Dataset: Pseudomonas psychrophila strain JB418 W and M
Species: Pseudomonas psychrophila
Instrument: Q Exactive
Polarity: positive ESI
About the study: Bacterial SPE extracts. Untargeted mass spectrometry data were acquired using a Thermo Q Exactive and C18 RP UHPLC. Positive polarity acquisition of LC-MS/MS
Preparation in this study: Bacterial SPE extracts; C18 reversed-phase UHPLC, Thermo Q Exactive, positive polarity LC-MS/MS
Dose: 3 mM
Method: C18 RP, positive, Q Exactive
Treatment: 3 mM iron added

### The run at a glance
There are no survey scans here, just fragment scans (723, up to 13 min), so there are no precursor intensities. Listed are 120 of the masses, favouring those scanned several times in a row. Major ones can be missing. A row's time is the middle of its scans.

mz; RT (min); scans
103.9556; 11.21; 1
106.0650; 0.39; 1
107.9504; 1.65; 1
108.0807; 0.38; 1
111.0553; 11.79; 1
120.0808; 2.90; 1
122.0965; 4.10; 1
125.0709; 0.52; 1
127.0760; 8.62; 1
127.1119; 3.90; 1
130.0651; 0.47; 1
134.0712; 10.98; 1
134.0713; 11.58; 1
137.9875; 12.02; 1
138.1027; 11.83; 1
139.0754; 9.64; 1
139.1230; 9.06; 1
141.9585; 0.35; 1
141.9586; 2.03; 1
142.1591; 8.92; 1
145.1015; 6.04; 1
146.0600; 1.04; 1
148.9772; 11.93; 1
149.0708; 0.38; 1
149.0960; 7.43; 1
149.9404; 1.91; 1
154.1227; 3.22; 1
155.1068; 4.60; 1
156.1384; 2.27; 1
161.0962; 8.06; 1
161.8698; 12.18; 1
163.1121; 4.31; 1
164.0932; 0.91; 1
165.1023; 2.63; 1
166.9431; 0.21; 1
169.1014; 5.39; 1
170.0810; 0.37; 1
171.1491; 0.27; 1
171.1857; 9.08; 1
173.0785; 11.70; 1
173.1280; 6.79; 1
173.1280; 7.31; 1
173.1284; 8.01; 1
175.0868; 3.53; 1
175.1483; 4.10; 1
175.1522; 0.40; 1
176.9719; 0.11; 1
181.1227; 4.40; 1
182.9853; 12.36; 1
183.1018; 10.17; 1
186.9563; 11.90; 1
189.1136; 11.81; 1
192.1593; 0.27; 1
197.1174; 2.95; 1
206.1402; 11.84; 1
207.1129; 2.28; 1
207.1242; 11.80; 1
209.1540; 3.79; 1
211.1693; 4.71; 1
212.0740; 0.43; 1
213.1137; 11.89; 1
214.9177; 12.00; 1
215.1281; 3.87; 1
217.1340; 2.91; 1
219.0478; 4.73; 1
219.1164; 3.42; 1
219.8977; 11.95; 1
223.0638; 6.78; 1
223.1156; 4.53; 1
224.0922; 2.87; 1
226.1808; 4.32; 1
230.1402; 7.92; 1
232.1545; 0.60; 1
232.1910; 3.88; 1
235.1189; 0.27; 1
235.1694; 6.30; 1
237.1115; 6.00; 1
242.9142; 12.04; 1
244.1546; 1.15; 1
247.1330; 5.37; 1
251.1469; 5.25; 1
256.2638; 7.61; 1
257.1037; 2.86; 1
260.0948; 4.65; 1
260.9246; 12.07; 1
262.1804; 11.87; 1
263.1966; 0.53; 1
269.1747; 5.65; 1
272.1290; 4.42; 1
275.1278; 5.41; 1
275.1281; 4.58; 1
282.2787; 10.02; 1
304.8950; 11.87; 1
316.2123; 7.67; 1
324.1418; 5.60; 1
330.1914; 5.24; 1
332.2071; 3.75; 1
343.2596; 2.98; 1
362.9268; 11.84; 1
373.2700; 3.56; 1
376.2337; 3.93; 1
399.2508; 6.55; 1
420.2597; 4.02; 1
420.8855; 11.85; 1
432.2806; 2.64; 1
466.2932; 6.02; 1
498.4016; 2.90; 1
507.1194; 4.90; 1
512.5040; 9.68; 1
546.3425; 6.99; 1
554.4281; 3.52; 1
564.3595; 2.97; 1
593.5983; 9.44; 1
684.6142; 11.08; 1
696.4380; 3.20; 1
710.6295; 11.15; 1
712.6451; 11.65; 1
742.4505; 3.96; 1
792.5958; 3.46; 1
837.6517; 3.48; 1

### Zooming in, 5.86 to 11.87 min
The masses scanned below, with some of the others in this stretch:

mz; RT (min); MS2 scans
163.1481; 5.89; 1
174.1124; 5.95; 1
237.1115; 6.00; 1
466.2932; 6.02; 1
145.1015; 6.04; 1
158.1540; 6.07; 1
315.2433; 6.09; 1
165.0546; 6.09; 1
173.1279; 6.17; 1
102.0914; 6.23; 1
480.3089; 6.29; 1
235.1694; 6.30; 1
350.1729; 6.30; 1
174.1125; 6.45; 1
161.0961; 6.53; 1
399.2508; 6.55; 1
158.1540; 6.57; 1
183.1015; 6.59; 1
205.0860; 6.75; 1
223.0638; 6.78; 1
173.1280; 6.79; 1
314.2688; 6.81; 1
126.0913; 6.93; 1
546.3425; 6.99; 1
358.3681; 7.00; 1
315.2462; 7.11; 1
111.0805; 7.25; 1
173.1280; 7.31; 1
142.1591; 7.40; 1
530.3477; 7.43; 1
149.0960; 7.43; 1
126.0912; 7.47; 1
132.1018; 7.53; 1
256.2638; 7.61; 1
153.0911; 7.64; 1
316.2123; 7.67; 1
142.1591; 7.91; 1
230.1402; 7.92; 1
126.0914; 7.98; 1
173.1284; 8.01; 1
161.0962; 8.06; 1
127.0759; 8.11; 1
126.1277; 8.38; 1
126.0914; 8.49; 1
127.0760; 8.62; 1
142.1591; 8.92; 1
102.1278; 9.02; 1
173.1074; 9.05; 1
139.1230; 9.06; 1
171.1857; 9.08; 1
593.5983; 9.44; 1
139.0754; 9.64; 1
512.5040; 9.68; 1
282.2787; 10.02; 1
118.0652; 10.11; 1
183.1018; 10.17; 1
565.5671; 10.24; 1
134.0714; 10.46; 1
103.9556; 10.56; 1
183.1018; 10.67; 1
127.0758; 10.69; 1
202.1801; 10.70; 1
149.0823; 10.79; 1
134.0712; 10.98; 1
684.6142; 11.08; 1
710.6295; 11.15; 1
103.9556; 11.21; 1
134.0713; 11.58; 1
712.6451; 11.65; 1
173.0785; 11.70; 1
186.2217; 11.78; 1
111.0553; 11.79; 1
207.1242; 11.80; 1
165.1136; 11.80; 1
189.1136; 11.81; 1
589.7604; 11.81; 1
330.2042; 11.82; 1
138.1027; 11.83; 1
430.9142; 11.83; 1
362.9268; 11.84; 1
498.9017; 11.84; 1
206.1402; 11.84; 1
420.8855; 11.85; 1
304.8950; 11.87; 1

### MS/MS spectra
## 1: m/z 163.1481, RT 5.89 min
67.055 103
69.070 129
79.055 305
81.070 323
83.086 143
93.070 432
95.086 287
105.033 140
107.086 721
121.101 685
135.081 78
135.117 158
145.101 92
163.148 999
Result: The ion is C12H19+.
Peak formulas, by exact mass: 67.055 = C5H7+ (loss of C7H12); 69.070 = C5H9+ (loss of C7H10); 79.055 = C6H7+ (loss of C6H12); 81.070 = C6H9+ (loss of C6H10); 83.086 = C6H11+ (loss of C6H8); 93.070 = C7H9+ (loss of C5H10); 95.086 = C7H11+ (loss of C5H8); 107.086 = C8H11+ (loss of C4H8); 121.101 = C9H13+ (loss of C3H6); 135.117 = C10H15+ (loss of C2H4); 163.148 = C12H19+ precursor

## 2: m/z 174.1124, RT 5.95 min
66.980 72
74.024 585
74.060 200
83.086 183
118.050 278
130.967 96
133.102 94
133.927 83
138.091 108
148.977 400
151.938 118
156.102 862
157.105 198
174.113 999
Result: Ion C8H16NO3+, likely [M+H]+ of C8H15NO3; structure open.
Peak formulas, by exact mass: 74.024 = C2H4NO2+; 74.060 = C3H8NO+; 83.086 = C6H11+ (loss of C2H5NO3); 118.050 = C4H8NO3+ (loss of C4H8); 138.091 = C8H12NO+ (loss of 2 H2O); 156.102 = C8H14NO2+ (loss of H2O); 174.113 = C8H16NO3+ precursor

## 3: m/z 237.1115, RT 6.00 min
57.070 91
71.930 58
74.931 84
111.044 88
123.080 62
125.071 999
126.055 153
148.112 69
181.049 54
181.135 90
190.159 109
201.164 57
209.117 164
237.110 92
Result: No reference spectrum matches. Candidate ion formulas, none certain: C8H18ClN4O2+ 0.24. Precursor loses CO to 209.117. Low-mass fragments fit 123.080 C8H11O+, 111.044 C6H7O2+, 57.070 C4H9+.

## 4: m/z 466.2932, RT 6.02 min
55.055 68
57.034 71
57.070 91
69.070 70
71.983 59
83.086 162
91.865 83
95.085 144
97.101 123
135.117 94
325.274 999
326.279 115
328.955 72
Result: [M+H]+ of LPE 17:1, C22H44NO7P (rule-based lipid annotation). Double-bond position and branching are not determined.
Peak formulas, by exact mass: 55.055 = C4H7+; 57.034 = C3H5O+; 57.070 = C4H9+; 69.070 = C5H9+; 83.086 = C6H11+; 95.085 = C7H11+; 97.101 = C7H13+; 135.117 = C10H15+; 325.274 = C20H37O3+

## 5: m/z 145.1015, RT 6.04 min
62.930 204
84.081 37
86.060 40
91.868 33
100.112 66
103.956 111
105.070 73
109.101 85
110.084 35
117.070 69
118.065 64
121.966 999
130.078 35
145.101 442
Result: Ion formula probably C11H13+. The call may need more than this one scan. Much of the strong signal is not assigned to this ion.

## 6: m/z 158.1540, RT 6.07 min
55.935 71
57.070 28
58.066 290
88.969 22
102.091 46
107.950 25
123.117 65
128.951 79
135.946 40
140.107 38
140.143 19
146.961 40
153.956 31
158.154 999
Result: Ion C9H20NO+, likely [M+H]+ of C9H19NO; structure open.
Structure candidates for C9H19NO [M+H]+, most likely first: 2,2,6,6-Tetramethyl-4-piperidinol, CC1(C)CC(O)CC(C)(C)N1 (49%); 6-ethyl-2,2-dimethylpiperidin-4-ol, CCC1CC(O)CC(C)(C)N1 (7%); 2,2,4,6-tetramethylpiperidin-4-ol, CC1CC(C)(O)CC(C)(C)N1 (4%); something else (40%)
Peak formulas, by exact mass: 57.070 = C4H9+; 58.066 = C3H8N+; 102.091 = C5H12NO+ (loss of C4H8); 123.117 = C9H15+ (loss of H2O + NH3); 140.143 = C9H18N+ (loss of H2O); 158.154 = C9H20NO+ precursor

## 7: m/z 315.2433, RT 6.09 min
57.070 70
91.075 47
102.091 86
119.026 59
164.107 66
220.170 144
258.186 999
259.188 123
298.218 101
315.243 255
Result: Ion formula probably C20H31N2O+.
Peak formulas, by exact mass: 57.070 = C4H9+; 102.091 = C5H12NO+; 164.107 = C10H14NO+; 220.170 = C14H22NO+ (loss of C6H9N); 258.186 = C17H24NO+ (loss of C3H7N); 315.243 = C20H31N2O+ precursor

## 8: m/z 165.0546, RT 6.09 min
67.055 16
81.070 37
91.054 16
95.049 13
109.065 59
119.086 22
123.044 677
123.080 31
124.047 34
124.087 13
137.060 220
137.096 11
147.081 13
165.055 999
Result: The ion is C9H9O3+.
Peak formulas, by exact mass: 81.070 = C6H9+ (loss of C3O3); 109.065 = C7H9O+ (loss of C2O2); 123.044 = C7H7O2+ (loss of C2H2O); 137.060 = C8H9O2+ (loss of CO); 165.055 = C9H9O3+ precursor

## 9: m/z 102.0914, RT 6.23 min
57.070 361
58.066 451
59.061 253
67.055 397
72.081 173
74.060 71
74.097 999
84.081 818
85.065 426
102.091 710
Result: The ion is C5H12NO+.
Peak formulas, by exact mass: 57.070 = C4H9+ (loss of CH3NO); 58.066 = C3H8N+ (loss of C2H4O); 67.055 = C5H7+ (loss of H2O + NH3); 72.081 = C4H10N+ (loss of CH2O); 74.060 = C3H8NO+ (loss of C2H4); 74.097 = C4H12N+ (loss of CO); 84.081 = C5H10N+ (loss of H2O); 85.065 = C5H9O+ (loss of NH3); 102.091 = C5H12NO+ precursor

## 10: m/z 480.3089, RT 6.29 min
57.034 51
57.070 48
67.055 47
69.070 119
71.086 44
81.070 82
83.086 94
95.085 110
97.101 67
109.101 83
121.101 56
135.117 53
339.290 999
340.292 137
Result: LPE 18:1, C23H46NO7P, [M+H]+; lysophosphatidylethanolamine by its class-specific fragments.
Peak formulas, by exact mass: 57.034 = C3H5O+; 57.070 = C4H9+; 67.055 = C5H7+; 69.070 = C5H9+; 71.086 = C5H11+; 81.070 = C6H9+; 83.086 = C6H11+; 95.085 = C7H11+; 97.101 = C7H13+; 109.101 = C8H13+; 121.101 = C9H13+; 135.117 = C10H15+; 339.290 = C21H39O3+

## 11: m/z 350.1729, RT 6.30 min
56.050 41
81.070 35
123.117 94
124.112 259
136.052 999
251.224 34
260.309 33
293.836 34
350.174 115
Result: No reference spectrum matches. Candidate ion formulas, none certain: C15H29NO6P+ 0.20; C20H25NNaO3+ 0.08. Low-mass fragments fit 124.112 C8H14N+, 123.117 C9H15+.

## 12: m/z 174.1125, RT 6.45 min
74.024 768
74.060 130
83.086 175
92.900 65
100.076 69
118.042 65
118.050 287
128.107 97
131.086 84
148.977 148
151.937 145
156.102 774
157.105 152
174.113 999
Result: Ion C8H16NO3+, likely [M+H]+ of C8H15NO3; structure open.
Peak formulas, by exact mass: 74.024 = C2H4NO2+; 74.060 = C3H8NO+; 83.086 = C6H11+ (loss of C2H5NO3); 100.076 = C5H10NO+ (loss of C3H6O2); 118.050 = C4H8NO3+ (loss of C4H8); 128.107 = C7H14NO+ (loss of CH2O2); 156.102 = C8H14NO2+ (loss of H2O); 174.113 = C8H16NO3+ precursor

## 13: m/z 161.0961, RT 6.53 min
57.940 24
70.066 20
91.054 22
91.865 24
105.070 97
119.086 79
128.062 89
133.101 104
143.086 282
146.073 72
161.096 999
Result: Ion C11H13O+, likely [M+H]+ of C11H12O; structure open.
Peak formulas, by exact mass: 91.054 = C7H7+ (loss of C4H6O); 105.070 = C8H9+ (loss of C3H4O); 119.086 = C9H11+ (loss of C2H2O); 128.062 = C10H8+•; 133.101 = C10H13+ (loss of CO); 143.086 = C11H11+ (loss of H2O); 146.073 = C10H10O+•; 161.096 = C11H13O+ precursor

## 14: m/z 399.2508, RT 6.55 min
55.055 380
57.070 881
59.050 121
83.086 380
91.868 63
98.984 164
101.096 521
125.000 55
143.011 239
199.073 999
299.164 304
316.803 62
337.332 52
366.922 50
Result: [M+H]+ of C18H39O7P: Tri(butoxyethyl)phosphate, CCCCOCCOP(=O)(OCCOCCCC)OCCOCCCC.
Structure candidates for C18H39O7P [M+H]+, most likely first: Tri(butoxyethyl)phosphate, CCCCOCCOP(=O)(OCCOCCCC)OCCOCCCC (97%); something else (3%)
Peak formulas, by exact mass: 55.055 = C4H7+; 57.070 = C4H9+; 59.050 = C3H7O+; 83.086 = C6H11+; 98.984 = H4O4P+; 101.096 = C6H13O+; 125.000 = C2H6O4P+; 143.011 = C2H8O5P+; 199.073 = C6H16O5P+

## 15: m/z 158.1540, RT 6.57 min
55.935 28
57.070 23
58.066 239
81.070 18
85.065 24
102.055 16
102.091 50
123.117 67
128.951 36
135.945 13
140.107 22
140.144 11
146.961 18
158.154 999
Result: Ion C9H20NO+, likely [M+H]+ of C9H19NO; structure open.
Structure candidates for C9H19NO [M+H]+, most likely first: 2,2,6,6-Tetramethyl-4-piperidinol, CC1(C)CC(O)CC(C)(C)N1 (49%); 6-ethyl-2,2-dimethylpiperidin-4-ol, CCC1CC(O)CC(C)(C)N1 (7%); 2,2,4,6-tetramethylpiperidin-4-ol, CC1CC(C)(O)CC(C)(C)N1 (4%); something else (40%)
Peak formulas, by exact mass: 57.070 = C4H9+; 58.066 = C3H8N+; 81.070 = C6H9+; 85.065 = C5H9O+ (loss of C4H11N); 102.091 = C5H12NO+ (loss of C4H8); 123.117 = C9H15+ (loss of H2O + NH3); 140.144 = C9H18N+ (loss of H2O); 158.154 = C9H20NO+ precursor

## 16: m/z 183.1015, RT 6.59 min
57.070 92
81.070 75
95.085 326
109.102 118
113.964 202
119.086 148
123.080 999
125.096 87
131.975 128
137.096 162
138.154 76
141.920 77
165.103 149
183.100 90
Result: Ion C10H15O3+, likely [M+H]+ of C10H14O3; structure open.
Peak formulas, by exact mass: 57.070 = C4H9+; 81.070 = C6H9+; 95.085 = C7H11+ (loss of C3H4O3); 109.102 = C8H13+ (loss of C2H2O3); 119.086 = C9H11+ (loss of CH2O2 + H2O); 123.080 = C8H11O+ (loss of C2H4O2); 125.096 = C8H13O+ (loss of C2H2O2); 137.096 = C9H13O+ (loss of CH2O2); 183.100 = C10H15O3+ precursor

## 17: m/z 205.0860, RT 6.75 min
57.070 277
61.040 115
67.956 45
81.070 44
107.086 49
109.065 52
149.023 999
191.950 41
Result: The ion is C12H13O3+.
Peak formulas, by exact mass: 57.070 = C4H9+; 81.070 = C6H9+; 107.086 = C8H11+ (loss of C4H2O3); 109.065 = C7H9O+ (loss of C5H4O2); 149.023 = C8H5O3+ (loss of C4H8)

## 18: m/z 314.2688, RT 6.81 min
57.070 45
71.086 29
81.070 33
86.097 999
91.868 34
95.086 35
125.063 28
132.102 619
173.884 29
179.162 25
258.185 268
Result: Level 2: C18H35NO3 | [M+H]+ | CCCCCCCCCCCC(=O)NC(CC(C)C)C(=O)O Branching and double-bond position are not determined by this spectrum.
Peak formulas, by exact mass: 57.070 = C4H9+; 71.086 = C5H11+; 81.070 = C6H9+; 86.097 = C5H12N+; 95.086 = C7H11+; 132.102 = C6H14NO2+

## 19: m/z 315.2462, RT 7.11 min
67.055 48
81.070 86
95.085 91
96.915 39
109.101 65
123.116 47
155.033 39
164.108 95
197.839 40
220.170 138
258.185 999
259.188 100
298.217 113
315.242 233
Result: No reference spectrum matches. Formula: undetermined. Low-mass fragments fit 109.101 C8H13+, 95.085 C7H11+, 81.070 C6H9+.

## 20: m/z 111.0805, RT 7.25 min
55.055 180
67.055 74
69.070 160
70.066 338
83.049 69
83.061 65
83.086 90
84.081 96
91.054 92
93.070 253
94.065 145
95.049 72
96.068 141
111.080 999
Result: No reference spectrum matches. Formula: undetermined. Precursor loses H2O to 93.070, CO to 83.086, C2H4 to 83.049, C2H2O to 69.070. Low-mass fragments fit 95.049 C6H7O+, 93.070 C7H9+, 83.086 C6H11+, 83.061 C4H7N2+, 83.049 C5H7O+, 70.066 C4H8N+, 69.070 C5H9+, 67.055 C5H7+, 55.055 C4H7+. Often a marker: 70.066 (proline immonium); isomers are possible.

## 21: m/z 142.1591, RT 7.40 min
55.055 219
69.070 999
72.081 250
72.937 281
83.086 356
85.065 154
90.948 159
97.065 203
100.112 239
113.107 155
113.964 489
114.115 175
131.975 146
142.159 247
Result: The ion is C9H20N+.
Peak formulas, by exact mass: 55.055 = C4H7+ (loss of C5H13N); 69.070 = C5H9+ (loss of C4H11N); 72.081 = C4H10N+ (loss of C5H10); 83.086 = C6H11+ (loss of C3H9N); 100.112 = C6H14N+ (loss of C3H6); 142.159 = C9H20N+ precursor

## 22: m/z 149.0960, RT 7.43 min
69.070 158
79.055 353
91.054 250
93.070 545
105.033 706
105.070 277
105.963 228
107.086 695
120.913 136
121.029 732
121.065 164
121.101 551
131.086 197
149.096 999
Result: The ion is C10H13O+.
Structure candidates for C10H12O [M+H]+, most likely first: Mesitaldehyde, Cc1cc(C)c(C=O)c(C)c1 (10%); Cuminaldehyde, CC(C)c1ccc(C=O)cc1 (3%); 2,4,5-trimethylbenzaldehyde, Cc1cc(C)c(C=O)cc1C (3%); something else (84%)
Peak formulas, by exact mass: 69.070 = C5H9+ (loss of C5H4O); 79.055 = C6H7+ (loss of C4H6O); 91.054 = C7H7+ (loss of C3H6O); 93.070 = C7H9+ (loss of C3H4O); 105.033 = C7H5O+ (loss of C3H8); 105.070 = C8H9+ (loss of C2H4O); 107.086 = C8H11+ (loss of C2H2O); 121.065 = C8H9O+ (loss of C2H4); 121.101 = C9H13+ (loss of CO); 131.086 = C10H11+ (loss of H2O); 149.096 = C10H13O+ precursor

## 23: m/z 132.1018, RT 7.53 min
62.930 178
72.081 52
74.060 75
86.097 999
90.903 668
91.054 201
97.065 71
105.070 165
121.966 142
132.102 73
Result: Ion C6H14NO2+, likely [M+H]+ of C6H13NO2; structure open. Much of the strong signal is not assigned to this ion.

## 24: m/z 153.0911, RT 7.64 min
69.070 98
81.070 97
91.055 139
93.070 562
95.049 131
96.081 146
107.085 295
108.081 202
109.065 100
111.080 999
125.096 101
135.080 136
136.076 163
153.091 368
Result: The ion is C9H13O2+.
Peak formulas, by exact mass: 69.070 = C5H9+ (loss of C4H4O2); 81.070 = C6H9+ (loss of C3H4O2); 91.055 = C7H7+ (loss of C2H6O2); 93.070 = C7H9+ (loss of C2H4O2); 95.049 = C6H7O+ (loss of C3H6O); 107.085 = C8H11+ (loss of CH2O2); 109.065 = C7H9O+ (loss of C2H4O); 111.080 = C7H11O+ (loss of C2H2O); 125.096 = C8H13O+ (loss of CO); 135.080 = C9H11O+ (loss of H2O); 153.091 = C9H13O2+ precursor

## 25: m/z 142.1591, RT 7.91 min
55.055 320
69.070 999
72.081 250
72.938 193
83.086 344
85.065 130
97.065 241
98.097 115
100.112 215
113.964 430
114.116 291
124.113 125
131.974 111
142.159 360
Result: The ion is C9H20N+.
Peak formulas, by exact mass: 55.055 = C4H7+ (loss of C5H13N); 69.070 = C5H9+ (loss of C4H11N); 72.081 = C4H10N+ (loss of C5H10); 83.086 = C6H11+ (loss of C3H9N); 98.097 = C6H12N+ (loss of C3H8); 100.112 = C6H14N+ (loss of C3H6); 142.159 = C9H20N+ precursor

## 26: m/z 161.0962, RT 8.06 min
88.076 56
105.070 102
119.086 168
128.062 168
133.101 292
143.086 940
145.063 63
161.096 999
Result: The ion is C11H13O+.
Peak formulas, by exact mass: 105.070 = C8H9+ (loss of C3H4O); 119.086 = C9H11+ (loss of C2H2O); 128.062 = C10H8+•; 133.101 = C10H13+ (loss of CO); 143.086 = C11H11+ (loss of H2O); 161.096 = C11H13O+ precursor

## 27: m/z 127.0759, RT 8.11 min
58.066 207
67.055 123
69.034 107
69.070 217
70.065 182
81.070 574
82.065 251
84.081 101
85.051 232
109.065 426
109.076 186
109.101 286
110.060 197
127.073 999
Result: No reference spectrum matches. Formula: undetermined. Precursor loses H2O to 109.065, CH2O2 to 81.070, C2H4O2 to 67.055. Low-mass fragments fit 109.065 C7H9O+, 82.065 C5H8N+, 81.070 C6H9+, 70.065 C4H8N+, 69.070 C5H9+, 69.034 C4H5O+, 67.055 C5H7+. Often a marker: 70.065 (proline immonium); isomers are possible.

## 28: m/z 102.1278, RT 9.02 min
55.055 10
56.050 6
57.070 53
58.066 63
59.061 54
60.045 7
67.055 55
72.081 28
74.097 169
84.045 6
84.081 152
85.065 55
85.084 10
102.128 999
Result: [M+H]+ of C6H15N; best candidate, uncertain: Triethylamine, CCN(CC)CC.

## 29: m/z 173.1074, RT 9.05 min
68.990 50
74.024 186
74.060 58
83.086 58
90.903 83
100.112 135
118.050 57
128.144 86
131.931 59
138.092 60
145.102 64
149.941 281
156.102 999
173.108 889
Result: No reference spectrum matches. Formula: undetermined. Low-mass fragments fit 83.086 C6H11+.

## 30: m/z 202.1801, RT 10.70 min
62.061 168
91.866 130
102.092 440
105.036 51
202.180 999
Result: [M+H]+ of C11H23NO2, probably 4-Hydroxy-1-(2-hydroxyethyl)-2,2,6,6-tetramethylpiperidine, CC1(C)CC(O)CC(C)(C)N1CCO.
Structure candidates for C11H23NO2 [M+H]+, most likely first: 4-Hydroxy-1-(2-hydroxyethyl)-2,2,6,6-tetramethylpiperidine, CC1(C)CC(O)CC(C)(C)N1CCO (80%); something else (20%)
Peak formulas, by exact mass: 62.061 = C2H8NO+; 102.092 = C5H12NO+; 202.180 = C11H24NO2+ precursor

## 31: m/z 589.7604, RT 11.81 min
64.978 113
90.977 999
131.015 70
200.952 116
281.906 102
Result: Reads as inorganic or metal-containing ion.

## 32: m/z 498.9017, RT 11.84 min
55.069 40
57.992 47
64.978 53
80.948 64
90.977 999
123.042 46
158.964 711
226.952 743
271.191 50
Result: Reads as salt cluster ion.

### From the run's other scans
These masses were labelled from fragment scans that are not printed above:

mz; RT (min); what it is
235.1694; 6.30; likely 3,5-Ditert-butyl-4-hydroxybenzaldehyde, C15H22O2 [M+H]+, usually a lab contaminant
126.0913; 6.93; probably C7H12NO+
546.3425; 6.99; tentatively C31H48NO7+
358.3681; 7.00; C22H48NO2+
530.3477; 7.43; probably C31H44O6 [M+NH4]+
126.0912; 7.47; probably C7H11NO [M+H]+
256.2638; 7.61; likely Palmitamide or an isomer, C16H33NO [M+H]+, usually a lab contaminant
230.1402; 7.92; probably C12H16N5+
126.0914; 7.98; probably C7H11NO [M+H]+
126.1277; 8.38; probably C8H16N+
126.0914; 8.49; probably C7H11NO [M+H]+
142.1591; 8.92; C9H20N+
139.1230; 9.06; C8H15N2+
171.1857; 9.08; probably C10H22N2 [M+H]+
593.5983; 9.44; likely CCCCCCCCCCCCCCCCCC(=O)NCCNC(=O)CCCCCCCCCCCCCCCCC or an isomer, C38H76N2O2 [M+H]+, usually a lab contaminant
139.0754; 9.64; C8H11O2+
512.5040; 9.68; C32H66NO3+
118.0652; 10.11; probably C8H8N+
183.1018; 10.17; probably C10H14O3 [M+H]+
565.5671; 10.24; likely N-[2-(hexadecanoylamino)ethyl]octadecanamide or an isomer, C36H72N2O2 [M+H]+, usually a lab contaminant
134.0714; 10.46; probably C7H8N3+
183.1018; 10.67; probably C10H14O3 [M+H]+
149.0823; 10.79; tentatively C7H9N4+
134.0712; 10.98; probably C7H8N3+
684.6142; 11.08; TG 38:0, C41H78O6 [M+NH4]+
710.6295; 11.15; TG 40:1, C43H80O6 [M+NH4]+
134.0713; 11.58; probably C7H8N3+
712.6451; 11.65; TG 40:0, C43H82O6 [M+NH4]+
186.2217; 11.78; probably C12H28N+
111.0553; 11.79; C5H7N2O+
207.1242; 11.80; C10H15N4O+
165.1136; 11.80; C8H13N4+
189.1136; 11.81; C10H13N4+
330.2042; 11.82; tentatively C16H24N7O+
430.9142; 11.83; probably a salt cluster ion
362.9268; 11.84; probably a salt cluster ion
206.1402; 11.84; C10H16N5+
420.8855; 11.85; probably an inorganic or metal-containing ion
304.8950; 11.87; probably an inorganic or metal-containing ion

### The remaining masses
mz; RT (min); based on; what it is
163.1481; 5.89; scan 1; C12H19+
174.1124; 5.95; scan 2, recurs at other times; probably C8H15NO3 [M+H]+ (perhaps background, or a peak's tail)
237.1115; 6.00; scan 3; not assigned
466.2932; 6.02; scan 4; LPE 17:1, C22H44NO7P [M+H]+
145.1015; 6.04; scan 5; tentatively C11H13+ (the spectrum may be mixed)
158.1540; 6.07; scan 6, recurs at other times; probably C9H19NO [M+H]+ (perhaps background, or a peak's tail)
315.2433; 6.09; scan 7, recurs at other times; tentatively C20H31N2O+ (perhaps background, or a peak's tail)
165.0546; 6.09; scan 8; C9H9O3+
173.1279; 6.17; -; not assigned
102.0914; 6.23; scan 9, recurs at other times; C5H12NO+ (perhaps background, or a peak's tail)
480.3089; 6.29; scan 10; LPE 18:1, C23H46NO7P [M+H]+
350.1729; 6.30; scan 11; not assigned
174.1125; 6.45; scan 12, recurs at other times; probably C8H15NO3 [M+H]+ (perhaps background, or a peak's tail)
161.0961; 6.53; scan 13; probably C11H12O [M+H]+
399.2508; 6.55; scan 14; Tri(butoxyethyl)phosphate, C18H39O7P [M+H]+, usually a lab contaminant
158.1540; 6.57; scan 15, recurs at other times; probably C9H19NO [M+H]+ (perhaps background, or a peak's tail)
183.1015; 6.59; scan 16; probably C10H14O3 [M+H]+
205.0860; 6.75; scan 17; C12H13O3+
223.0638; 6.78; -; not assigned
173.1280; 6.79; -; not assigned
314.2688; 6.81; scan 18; putatively CCCCCCCCCCCC(=O)NC(CC(C)C)C(=O)O or an isomer, C18H35NO3 [M+H]+
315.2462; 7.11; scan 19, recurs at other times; not assigned (perhaps background, or a peak's tail)
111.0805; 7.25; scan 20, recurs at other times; not assigned (perhaps background, or a peak's tail)
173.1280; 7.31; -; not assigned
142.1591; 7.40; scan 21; C9H20N+
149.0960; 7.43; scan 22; C10H13O+
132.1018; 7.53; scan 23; probably C6H13NO2 [M+H]+ (the spectrum may be mixed)
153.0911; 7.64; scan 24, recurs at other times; C9H13O2+ (perhaps background, or a peak's tail)
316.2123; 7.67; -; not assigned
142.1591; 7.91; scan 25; C9H20N+
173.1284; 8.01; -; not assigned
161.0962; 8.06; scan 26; C11H13O+
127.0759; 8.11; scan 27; not assigned
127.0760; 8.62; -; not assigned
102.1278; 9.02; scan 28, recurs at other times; tentatively Triethylamine, C6H15N [M+H]+, usually a lab contaminant (perhaps background, or a peak's tail)
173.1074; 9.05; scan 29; not assigned
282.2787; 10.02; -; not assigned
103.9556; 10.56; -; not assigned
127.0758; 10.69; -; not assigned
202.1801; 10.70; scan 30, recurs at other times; likely 4-Hydroxy-1-(2-hydroxyethyl)-2,2,6,6-tetramethylpiperidine, C11H23NO2 [M+H]+, usually a lab contaminant (perhaps background, or a peak's tail)
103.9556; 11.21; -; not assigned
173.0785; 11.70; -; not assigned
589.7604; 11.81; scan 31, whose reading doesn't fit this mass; not assigned
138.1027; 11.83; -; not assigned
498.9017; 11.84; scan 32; probably a salt cluster ion